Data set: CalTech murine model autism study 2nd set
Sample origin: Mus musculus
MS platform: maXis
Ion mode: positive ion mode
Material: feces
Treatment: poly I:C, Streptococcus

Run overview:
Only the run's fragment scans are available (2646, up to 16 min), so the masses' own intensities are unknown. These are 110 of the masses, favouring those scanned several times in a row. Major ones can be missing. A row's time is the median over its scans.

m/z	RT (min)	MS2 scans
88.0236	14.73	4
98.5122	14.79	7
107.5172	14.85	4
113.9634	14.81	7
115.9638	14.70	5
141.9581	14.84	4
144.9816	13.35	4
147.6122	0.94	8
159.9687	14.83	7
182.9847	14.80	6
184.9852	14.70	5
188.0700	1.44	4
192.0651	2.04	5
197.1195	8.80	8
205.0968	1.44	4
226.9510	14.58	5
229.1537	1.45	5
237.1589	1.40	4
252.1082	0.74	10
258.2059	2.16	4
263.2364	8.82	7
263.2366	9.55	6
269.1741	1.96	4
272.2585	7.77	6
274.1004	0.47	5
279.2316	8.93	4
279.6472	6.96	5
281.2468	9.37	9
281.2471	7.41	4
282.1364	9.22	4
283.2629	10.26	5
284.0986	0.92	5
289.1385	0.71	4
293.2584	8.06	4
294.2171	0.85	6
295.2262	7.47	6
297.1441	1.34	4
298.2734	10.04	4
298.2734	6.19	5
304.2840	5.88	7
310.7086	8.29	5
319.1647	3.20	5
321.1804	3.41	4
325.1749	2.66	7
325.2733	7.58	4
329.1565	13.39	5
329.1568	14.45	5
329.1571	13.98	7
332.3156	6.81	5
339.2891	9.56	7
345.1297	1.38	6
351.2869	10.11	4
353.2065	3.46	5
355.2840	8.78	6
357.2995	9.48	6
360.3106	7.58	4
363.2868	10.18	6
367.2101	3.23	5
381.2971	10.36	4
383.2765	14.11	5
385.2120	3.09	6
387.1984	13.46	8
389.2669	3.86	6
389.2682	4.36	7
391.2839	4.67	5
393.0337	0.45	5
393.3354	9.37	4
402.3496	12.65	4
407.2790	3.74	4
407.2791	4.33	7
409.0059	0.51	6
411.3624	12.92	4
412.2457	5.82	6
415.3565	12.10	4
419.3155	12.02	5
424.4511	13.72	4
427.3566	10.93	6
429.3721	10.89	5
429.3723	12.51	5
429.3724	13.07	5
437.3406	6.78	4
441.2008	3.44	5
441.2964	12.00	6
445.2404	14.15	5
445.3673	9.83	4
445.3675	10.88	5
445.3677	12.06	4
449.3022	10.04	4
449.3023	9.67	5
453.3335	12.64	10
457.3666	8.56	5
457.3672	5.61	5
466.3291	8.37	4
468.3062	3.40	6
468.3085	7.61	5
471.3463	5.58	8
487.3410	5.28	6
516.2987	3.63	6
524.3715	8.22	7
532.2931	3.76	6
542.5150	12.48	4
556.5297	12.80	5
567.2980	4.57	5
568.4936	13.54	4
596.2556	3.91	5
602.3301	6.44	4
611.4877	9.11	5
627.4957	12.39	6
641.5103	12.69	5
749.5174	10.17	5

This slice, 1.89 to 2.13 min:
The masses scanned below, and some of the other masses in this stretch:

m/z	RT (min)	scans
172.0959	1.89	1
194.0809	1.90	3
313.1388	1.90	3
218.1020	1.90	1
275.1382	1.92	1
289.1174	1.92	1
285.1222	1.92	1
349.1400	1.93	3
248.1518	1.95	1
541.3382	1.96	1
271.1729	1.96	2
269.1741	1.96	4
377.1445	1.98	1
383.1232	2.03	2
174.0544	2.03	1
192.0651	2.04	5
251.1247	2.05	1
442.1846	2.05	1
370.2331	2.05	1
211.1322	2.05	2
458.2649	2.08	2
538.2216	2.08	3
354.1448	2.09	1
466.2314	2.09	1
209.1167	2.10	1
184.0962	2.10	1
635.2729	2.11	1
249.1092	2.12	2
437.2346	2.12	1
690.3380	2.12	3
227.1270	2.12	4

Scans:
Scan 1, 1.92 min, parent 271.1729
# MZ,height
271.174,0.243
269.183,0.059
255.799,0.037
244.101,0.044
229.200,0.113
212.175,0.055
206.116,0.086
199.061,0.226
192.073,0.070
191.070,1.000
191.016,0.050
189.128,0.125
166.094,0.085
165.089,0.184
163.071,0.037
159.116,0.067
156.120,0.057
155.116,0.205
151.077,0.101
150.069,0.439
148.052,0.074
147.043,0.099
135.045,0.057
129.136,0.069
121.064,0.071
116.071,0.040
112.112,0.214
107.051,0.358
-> Small ions: 112.112 C7H14N+.

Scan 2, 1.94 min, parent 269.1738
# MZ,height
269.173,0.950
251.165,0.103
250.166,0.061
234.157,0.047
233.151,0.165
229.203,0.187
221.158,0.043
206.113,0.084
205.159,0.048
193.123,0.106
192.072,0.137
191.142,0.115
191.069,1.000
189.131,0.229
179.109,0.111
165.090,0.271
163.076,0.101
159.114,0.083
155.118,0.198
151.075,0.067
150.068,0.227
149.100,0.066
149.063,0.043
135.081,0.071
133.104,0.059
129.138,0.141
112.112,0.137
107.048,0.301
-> Ion C15H25O4+, likely [M+H]+ of C15H24O4; structure open. Some main peaks are unassigned, so the spectrum may be mixed.

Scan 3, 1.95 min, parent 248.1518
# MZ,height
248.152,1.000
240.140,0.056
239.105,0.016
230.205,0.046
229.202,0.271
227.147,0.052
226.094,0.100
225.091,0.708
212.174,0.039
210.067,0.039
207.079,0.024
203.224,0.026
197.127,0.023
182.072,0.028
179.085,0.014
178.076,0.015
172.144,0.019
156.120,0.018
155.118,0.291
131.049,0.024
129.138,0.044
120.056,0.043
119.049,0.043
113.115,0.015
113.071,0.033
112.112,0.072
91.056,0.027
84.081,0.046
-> Small ions: 155.118 C8H15N2O+, 129.138 C7H17N2+, 120.056 C6H6N3+, 112.112 C7H14N+, 84.081 C5H10N+.

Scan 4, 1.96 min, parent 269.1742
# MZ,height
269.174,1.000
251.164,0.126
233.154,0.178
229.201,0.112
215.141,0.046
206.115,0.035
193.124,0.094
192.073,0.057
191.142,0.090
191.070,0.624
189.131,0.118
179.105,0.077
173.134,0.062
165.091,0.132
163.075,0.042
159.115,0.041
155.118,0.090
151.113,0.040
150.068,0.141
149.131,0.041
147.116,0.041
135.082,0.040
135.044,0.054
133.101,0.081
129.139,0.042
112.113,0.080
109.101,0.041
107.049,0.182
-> Ion C15H25O4+, likely [M+H]+ of C15H24O4; structure open.

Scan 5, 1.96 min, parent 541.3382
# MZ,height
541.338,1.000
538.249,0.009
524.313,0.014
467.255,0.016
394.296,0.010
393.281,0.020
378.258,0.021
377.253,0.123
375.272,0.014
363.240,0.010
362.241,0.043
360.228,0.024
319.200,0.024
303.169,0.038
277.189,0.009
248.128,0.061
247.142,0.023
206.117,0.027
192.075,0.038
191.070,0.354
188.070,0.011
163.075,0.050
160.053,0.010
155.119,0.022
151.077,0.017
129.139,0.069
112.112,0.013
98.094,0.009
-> Ion C30H45N4O5+, likely [M+H]+ of C30H44N4O5; structure open. (p = 0.87).
Peak formulas, by exact mass:
- 129.139 C7H17N2+
- 163.075 C10H11O2+
- 191.070 C11H11O3+
- 206.117 C12H16NO2+
- 248.128 C14H18NO3+
- 303.169 C17H23N2O3+
- 319.200 C18H27N2O3+
- 360.228 C20H30N3O3+
- 377.253 C20H33N4O3+
- 467.255 C27H35N2O5+
- 541.338 precursor

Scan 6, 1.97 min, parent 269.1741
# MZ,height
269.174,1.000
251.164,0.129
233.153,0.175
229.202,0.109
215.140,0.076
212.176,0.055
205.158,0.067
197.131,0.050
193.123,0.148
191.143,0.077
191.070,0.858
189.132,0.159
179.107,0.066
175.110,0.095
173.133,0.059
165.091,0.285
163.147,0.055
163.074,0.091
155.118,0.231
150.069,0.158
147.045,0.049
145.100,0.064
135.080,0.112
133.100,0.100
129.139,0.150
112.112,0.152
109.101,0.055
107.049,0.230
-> Ion C15H25O4+, likely [M+H]+ of C15H24O4; structure open.

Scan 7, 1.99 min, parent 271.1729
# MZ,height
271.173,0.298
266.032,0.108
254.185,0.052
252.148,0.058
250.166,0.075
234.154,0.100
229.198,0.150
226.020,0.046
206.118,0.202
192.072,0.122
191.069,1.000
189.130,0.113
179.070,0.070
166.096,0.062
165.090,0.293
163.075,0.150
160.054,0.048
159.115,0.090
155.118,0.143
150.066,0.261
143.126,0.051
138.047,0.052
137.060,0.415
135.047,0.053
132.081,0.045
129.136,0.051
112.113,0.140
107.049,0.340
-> No annotation.

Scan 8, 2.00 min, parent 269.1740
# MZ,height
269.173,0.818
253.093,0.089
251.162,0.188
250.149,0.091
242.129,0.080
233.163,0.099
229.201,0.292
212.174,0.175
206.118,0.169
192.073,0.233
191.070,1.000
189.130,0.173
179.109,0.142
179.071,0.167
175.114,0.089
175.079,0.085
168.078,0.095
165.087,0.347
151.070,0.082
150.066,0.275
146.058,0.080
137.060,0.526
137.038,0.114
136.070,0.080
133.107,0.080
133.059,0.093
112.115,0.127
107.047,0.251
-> Tentative composition C15H25O4+. Some main peaks are unassigned, so the spectrum may be mixed.

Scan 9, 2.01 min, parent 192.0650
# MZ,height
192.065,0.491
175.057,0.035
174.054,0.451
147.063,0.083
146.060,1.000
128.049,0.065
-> Composition C10H10NO3+; not identified further. (p = 1.00). Likely class: Indoles and derivatives.
Peak formulas, by exact mass:
- 128.049 C9H6N+
- 146.060 C9H8NO+
- 174.054 C10H8NO2+
- 192.065 precursor

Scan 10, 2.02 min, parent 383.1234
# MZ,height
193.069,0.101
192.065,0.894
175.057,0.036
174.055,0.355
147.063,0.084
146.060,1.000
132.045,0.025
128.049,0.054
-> Composition C20H19N2O6+; not identified further. (p = 0.94). Likely class: Indoles and derivatives.
Peak formulas, by exact mass:
- 128.049 C9H6N+
- 146.060 C9H8NO+
- 174.055 C10H8NO2+
- 192.065 C10H10NO3+

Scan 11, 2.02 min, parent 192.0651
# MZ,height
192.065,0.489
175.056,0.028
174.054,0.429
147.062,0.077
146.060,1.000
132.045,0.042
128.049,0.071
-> Composition C10H10NO3+; not identified further. (p = 1.00). Likely class: Indoles and derivatives.
Peak formulas, by exact mass:
- 128.049 C9H6N+
- 132.045 C8H6NO+
- 146.060 C9H8NO+
- 174.054 C10H8NO2+
- 192.065 precursor

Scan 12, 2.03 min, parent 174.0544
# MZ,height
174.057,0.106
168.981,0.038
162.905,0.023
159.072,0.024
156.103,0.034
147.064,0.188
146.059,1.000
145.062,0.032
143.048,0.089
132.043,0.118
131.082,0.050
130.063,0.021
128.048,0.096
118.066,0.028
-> Composition C10H8NO2+; not identified further. A better scan would help confirm this. (p = 0.91).
Peak formulas, by exact mass:
- 128.048 C9H6N+
- 146.059 C9H8NO+
Ranked candidates:
- 0.21 (2-oxo-2,3-dihydro-1H-indol-3-yl)acetic acid, O=C(O)CC1C(O)=Nc2ccccc21 as [M+H-H2O]+
- 0.03 N-Phenylmaleimide, O=C1C=CC(=O)N1c1ccccc1 as [M+H]+
- 0.76 something else

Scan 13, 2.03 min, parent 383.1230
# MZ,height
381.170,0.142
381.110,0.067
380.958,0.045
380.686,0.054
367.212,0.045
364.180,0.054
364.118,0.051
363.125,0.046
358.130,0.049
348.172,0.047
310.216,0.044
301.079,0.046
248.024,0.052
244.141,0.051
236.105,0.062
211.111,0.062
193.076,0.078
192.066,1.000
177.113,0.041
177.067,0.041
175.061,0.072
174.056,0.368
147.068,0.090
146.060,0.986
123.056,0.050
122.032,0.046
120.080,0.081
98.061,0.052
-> Composition C20H19N2O6+; not identified further. (p = 0.94).
Peak formulas, by exact mass:
- 98.061 C5H8NO+
- 120.080 C8H10N+
- 123.056 C6H7N2O+
- 146.060 C9H8NO+
- 192.066 C10H10NO3+
- 193.076 C13H9N2+
- 211.111 C15H15O+

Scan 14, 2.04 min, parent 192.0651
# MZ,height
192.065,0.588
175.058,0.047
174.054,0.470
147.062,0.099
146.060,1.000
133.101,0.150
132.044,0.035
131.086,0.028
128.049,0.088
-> Tentatively (2-oxo-2,3-dihydro-1H-indol-3-yl)acetic acid, O=C(O)CC1C(O)=Nc2ccccc21 (C10H9NO3, [M+H]+). (p = 0.54). Likely class: Indoles and derivatives.
Peak formulas, by exact mass:
- 128.049 C9H6N+
- 146.060 C9H8NO+
- 174.054 C10H8NO2+
- 192.065 precursor
Ranked candidates for C10H9NO3 [M+H]+:
- 0.54 (2-oxo-2,3-dihydro-1H-indol-3-yl)acetic acid, O=C(O)CC1C(O)=Nc2ccccc21
- 0.03 4-hydroxy-1,2-dihydroquinoline-2-carboxylic acid, O=C(O)C1C=C(O)c2ccccc2N1
- 0.43 something else

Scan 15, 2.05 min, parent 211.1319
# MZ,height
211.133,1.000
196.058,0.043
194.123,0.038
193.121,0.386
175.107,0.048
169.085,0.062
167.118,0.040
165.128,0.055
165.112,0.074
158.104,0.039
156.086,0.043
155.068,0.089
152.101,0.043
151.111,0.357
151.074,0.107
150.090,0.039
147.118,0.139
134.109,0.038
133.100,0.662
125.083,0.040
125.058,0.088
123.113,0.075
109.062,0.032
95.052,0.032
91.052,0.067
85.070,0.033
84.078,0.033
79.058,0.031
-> Composition C12H19O3+; not identified further. A better scan would help confirm this.

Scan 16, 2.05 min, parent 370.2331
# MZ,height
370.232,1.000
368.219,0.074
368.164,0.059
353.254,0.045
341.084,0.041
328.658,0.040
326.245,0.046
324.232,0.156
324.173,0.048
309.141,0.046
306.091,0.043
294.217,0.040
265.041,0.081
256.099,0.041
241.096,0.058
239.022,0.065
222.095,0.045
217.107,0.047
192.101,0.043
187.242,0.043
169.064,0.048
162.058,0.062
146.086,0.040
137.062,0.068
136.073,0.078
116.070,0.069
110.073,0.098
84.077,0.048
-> Tentative composition C18H32N3O5+. A better scan would help confirm this.

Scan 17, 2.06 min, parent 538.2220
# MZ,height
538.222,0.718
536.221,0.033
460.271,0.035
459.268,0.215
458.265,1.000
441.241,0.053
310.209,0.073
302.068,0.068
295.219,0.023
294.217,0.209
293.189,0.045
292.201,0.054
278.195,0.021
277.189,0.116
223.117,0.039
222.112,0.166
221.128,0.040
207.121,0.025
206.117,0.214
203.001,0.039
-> Ion C25H36N3O8S+, likely [M+H]+ of C25H35N3O8S; structure open. (p = 0.85).
Peak formulas, by exact mass:
- 206.117 C12H16NO2+
- 222.112 C12H16NO3+
- 292.201 C16H26N3O2+
- 294.217 C16H28N3O2+
- 302.068 C12H16NO6S+
- 458.265 C25H36N3O5+
- 538.222 precursor

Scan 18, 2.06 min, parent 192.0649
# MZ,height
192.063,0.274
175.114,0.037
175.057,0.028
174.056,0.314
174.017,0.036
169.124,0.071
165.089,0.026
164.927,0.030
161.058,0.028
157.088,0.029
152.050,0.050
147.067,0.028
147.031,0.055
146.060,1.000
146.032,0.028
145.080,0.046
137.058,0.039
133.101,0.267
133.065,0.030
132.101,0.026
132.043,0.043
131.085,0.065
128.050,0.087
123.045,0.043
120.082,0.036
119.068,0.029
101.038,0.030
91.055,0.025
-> Likely (2-oxo-2,3-dihydro-1H-indol-3-yl)acetic acid, O=C(O)CC1C(O)=Nc2ccccc21 (C10H9NO3, [M+H]+). (p = 0.73). Likely class: Indoles and derivatives. A better scan would help confirm this.
Peak formulas, by exact mass:
- 146.060 C9H8NO+
- 192.063 precursor
Ranked candidates for C10H9NO3 [M+H]+:
- 0.73 (2-oxo-2,3-dihydro-1H-indol-3-yl)acetic acid, O=C(O)CC1C(O)=Nc2ccccc21
- 0.03 4-hydroxy-1,2-dihydroquinoline-2-carboxylic acid, O=C(O)C1C=C(O)c2ccccc2N1
- 0.24 something else

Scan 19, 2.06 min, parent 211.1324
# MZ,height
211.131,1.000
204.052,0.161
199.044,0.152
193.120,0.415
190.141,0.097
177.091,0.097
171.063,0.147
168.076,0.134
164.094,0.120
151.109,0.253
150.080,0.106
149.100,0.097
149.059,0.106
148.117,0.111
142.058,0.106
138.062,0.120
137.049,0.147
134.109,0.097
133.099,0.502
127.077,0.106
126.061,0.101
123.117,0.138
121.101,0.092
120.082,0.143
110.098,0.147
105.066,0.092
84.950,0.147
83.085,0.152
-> Small ions: 123.117 C9H15+, 121.101 C9H13+, 83.085 C6H11+.

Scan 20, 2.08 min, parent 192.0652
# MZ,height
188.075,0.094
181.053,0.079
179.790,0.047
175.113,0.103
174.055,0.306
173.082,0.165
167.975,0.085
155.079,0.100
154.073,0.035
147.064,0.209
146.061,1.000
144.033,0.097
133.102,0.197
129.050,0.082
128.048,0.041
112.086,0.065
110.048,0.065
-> Ion C10H10NO3+, likely [M+H]+ of C10H9NO3; structure open. A better scan would help confirm this. (p = 0.93).
Peak formulas, by exact mass:
- 146.061 C9H8NO+
- 174.055 C10H8NO2+
Ranked candidates for C10H9NO3 [M+H]+:
- 0.35 (2-oxo-2,3-dihydro-1H-indol-3-yl)acetic acid, O=C(O)CC1C(O)=Nc2ccccc21
- 0.65 something else

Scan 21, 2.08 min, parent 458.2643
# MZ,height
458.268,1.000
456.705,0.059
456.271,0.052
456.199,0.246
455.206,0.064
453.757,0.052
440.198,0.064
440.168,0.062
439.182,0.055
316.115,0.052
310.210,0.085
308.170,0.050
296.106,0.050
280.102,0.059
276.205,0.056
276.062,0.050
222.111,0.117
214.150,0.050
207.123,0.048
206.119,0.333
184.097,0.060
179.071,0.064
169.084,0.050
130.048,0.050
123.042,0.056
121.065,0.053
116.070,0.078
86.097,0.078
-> Small ions: 121.065 C8H9O+, 86.097 C5H12N+.

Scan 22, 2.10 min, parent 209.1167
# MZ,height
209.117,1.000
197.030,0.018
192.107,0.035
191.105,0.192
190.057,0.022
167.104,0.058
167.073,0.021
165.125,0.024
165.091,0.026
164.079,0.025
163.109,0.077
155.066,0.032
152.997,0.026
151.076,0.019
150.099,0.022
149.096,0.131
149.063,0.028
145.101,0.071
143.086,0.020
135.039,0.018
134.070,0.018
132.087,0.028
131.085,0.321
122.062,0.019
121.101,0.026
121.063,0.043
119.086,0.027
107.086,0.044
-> Composition C12H17O3+; not identified further. (p = 1.00).
Peak formulas, by exact mass:
- 107.086 C8H11+
- 121.101 C9H13+
- 131.085 C10H11+
- 145.101 C11H13+
- 149.096 C10H13O+
- 151.076 C9H11O2+
- 165.091 C10H13O2+
- 209.117 precursor
Ranked candidates for C12H16O3 [M+H]+:
- 0.15 Oudenone, CCCC1CCC(=C2C(=O)CCC2=O)O1
- 0.85 something else

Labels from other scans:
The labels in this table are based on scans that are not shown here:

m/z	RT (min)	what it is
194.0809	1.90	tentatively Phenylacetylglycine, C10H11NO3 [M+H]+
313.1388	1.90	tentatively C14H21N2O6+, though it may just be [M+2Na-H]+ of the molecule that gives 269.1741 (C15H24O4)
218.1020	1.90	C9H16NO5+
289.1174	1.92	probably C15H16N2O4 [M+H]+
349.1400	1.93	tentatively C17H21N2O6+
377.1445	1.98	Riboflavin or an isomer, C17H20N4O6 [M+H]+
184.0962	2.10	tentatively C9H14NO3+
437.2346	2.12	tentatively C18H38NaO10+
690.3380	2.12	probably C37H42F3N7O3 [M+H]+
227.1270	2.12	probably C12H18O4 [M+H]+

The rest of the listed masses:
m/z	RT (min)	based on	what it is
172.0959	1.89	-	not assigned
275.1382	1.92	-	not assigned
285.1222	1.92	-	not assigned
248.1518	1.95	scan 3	not assigned
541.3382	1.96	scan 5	probably C30H44N4O5 [M+H]+
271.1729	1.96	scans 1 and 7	not assigned
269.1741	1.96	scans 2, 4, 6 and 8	probably C15H24O4 [M+H]+ (the spectrum may be mixed)
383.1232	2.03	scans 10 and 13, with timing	probably [2M+H]+ of the molecule that gives 192.0651 (likely (2-oxo-2,3-dihydro-1H-indol-3-yl)acetic acid)
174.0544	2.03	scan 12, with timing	probably [M+H-H2O]+ of the molecule that gives 192.0651 (likely (2-oxo-2,3-dihydro-1H-indol-3-yl)acetic acid)
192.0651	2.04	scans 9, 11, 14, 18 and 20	likely (2-oxo-2,3-dihydro-1H-indol-3-yl)acetic acid, C10H9NO3 [M+H]+
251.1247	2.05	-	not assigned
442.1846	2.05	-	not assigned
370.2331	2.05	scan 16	tentatively C18H32N3O5+
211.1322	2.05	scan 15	probably C12H19O3+
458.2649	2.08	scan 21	not assigned
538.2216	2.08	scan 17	probably C25H35N3O8S [M+H]+
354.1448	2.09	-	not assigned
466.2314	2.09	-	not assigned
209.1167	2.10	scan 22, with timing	probably [M+H-H2O]+ of the molecule that gives 227.1270 (C12H18O4)
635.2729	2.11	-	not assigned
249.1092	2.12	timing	probably [M+Na]+ of the molecule that gives 227.1270 (C12H18O4)

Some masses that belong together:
- At 2.04 min, 3 masses probably come from one molecule, likely (2-oxo-2,3-dihydro-1H-indol-3-yl)acetic acid (C10H9NO3): 192.0651 [M+H]+, 174.0544 [M+H-H2O]+ and 383.1232 [2M+H]+.
- At 2.12 min, 3 masses probably come from one molecule, C12H18O4: 227.1270 [M+H]+, 249.1092 [M+Na]+ and 209.1167 [M+H-H2O]+.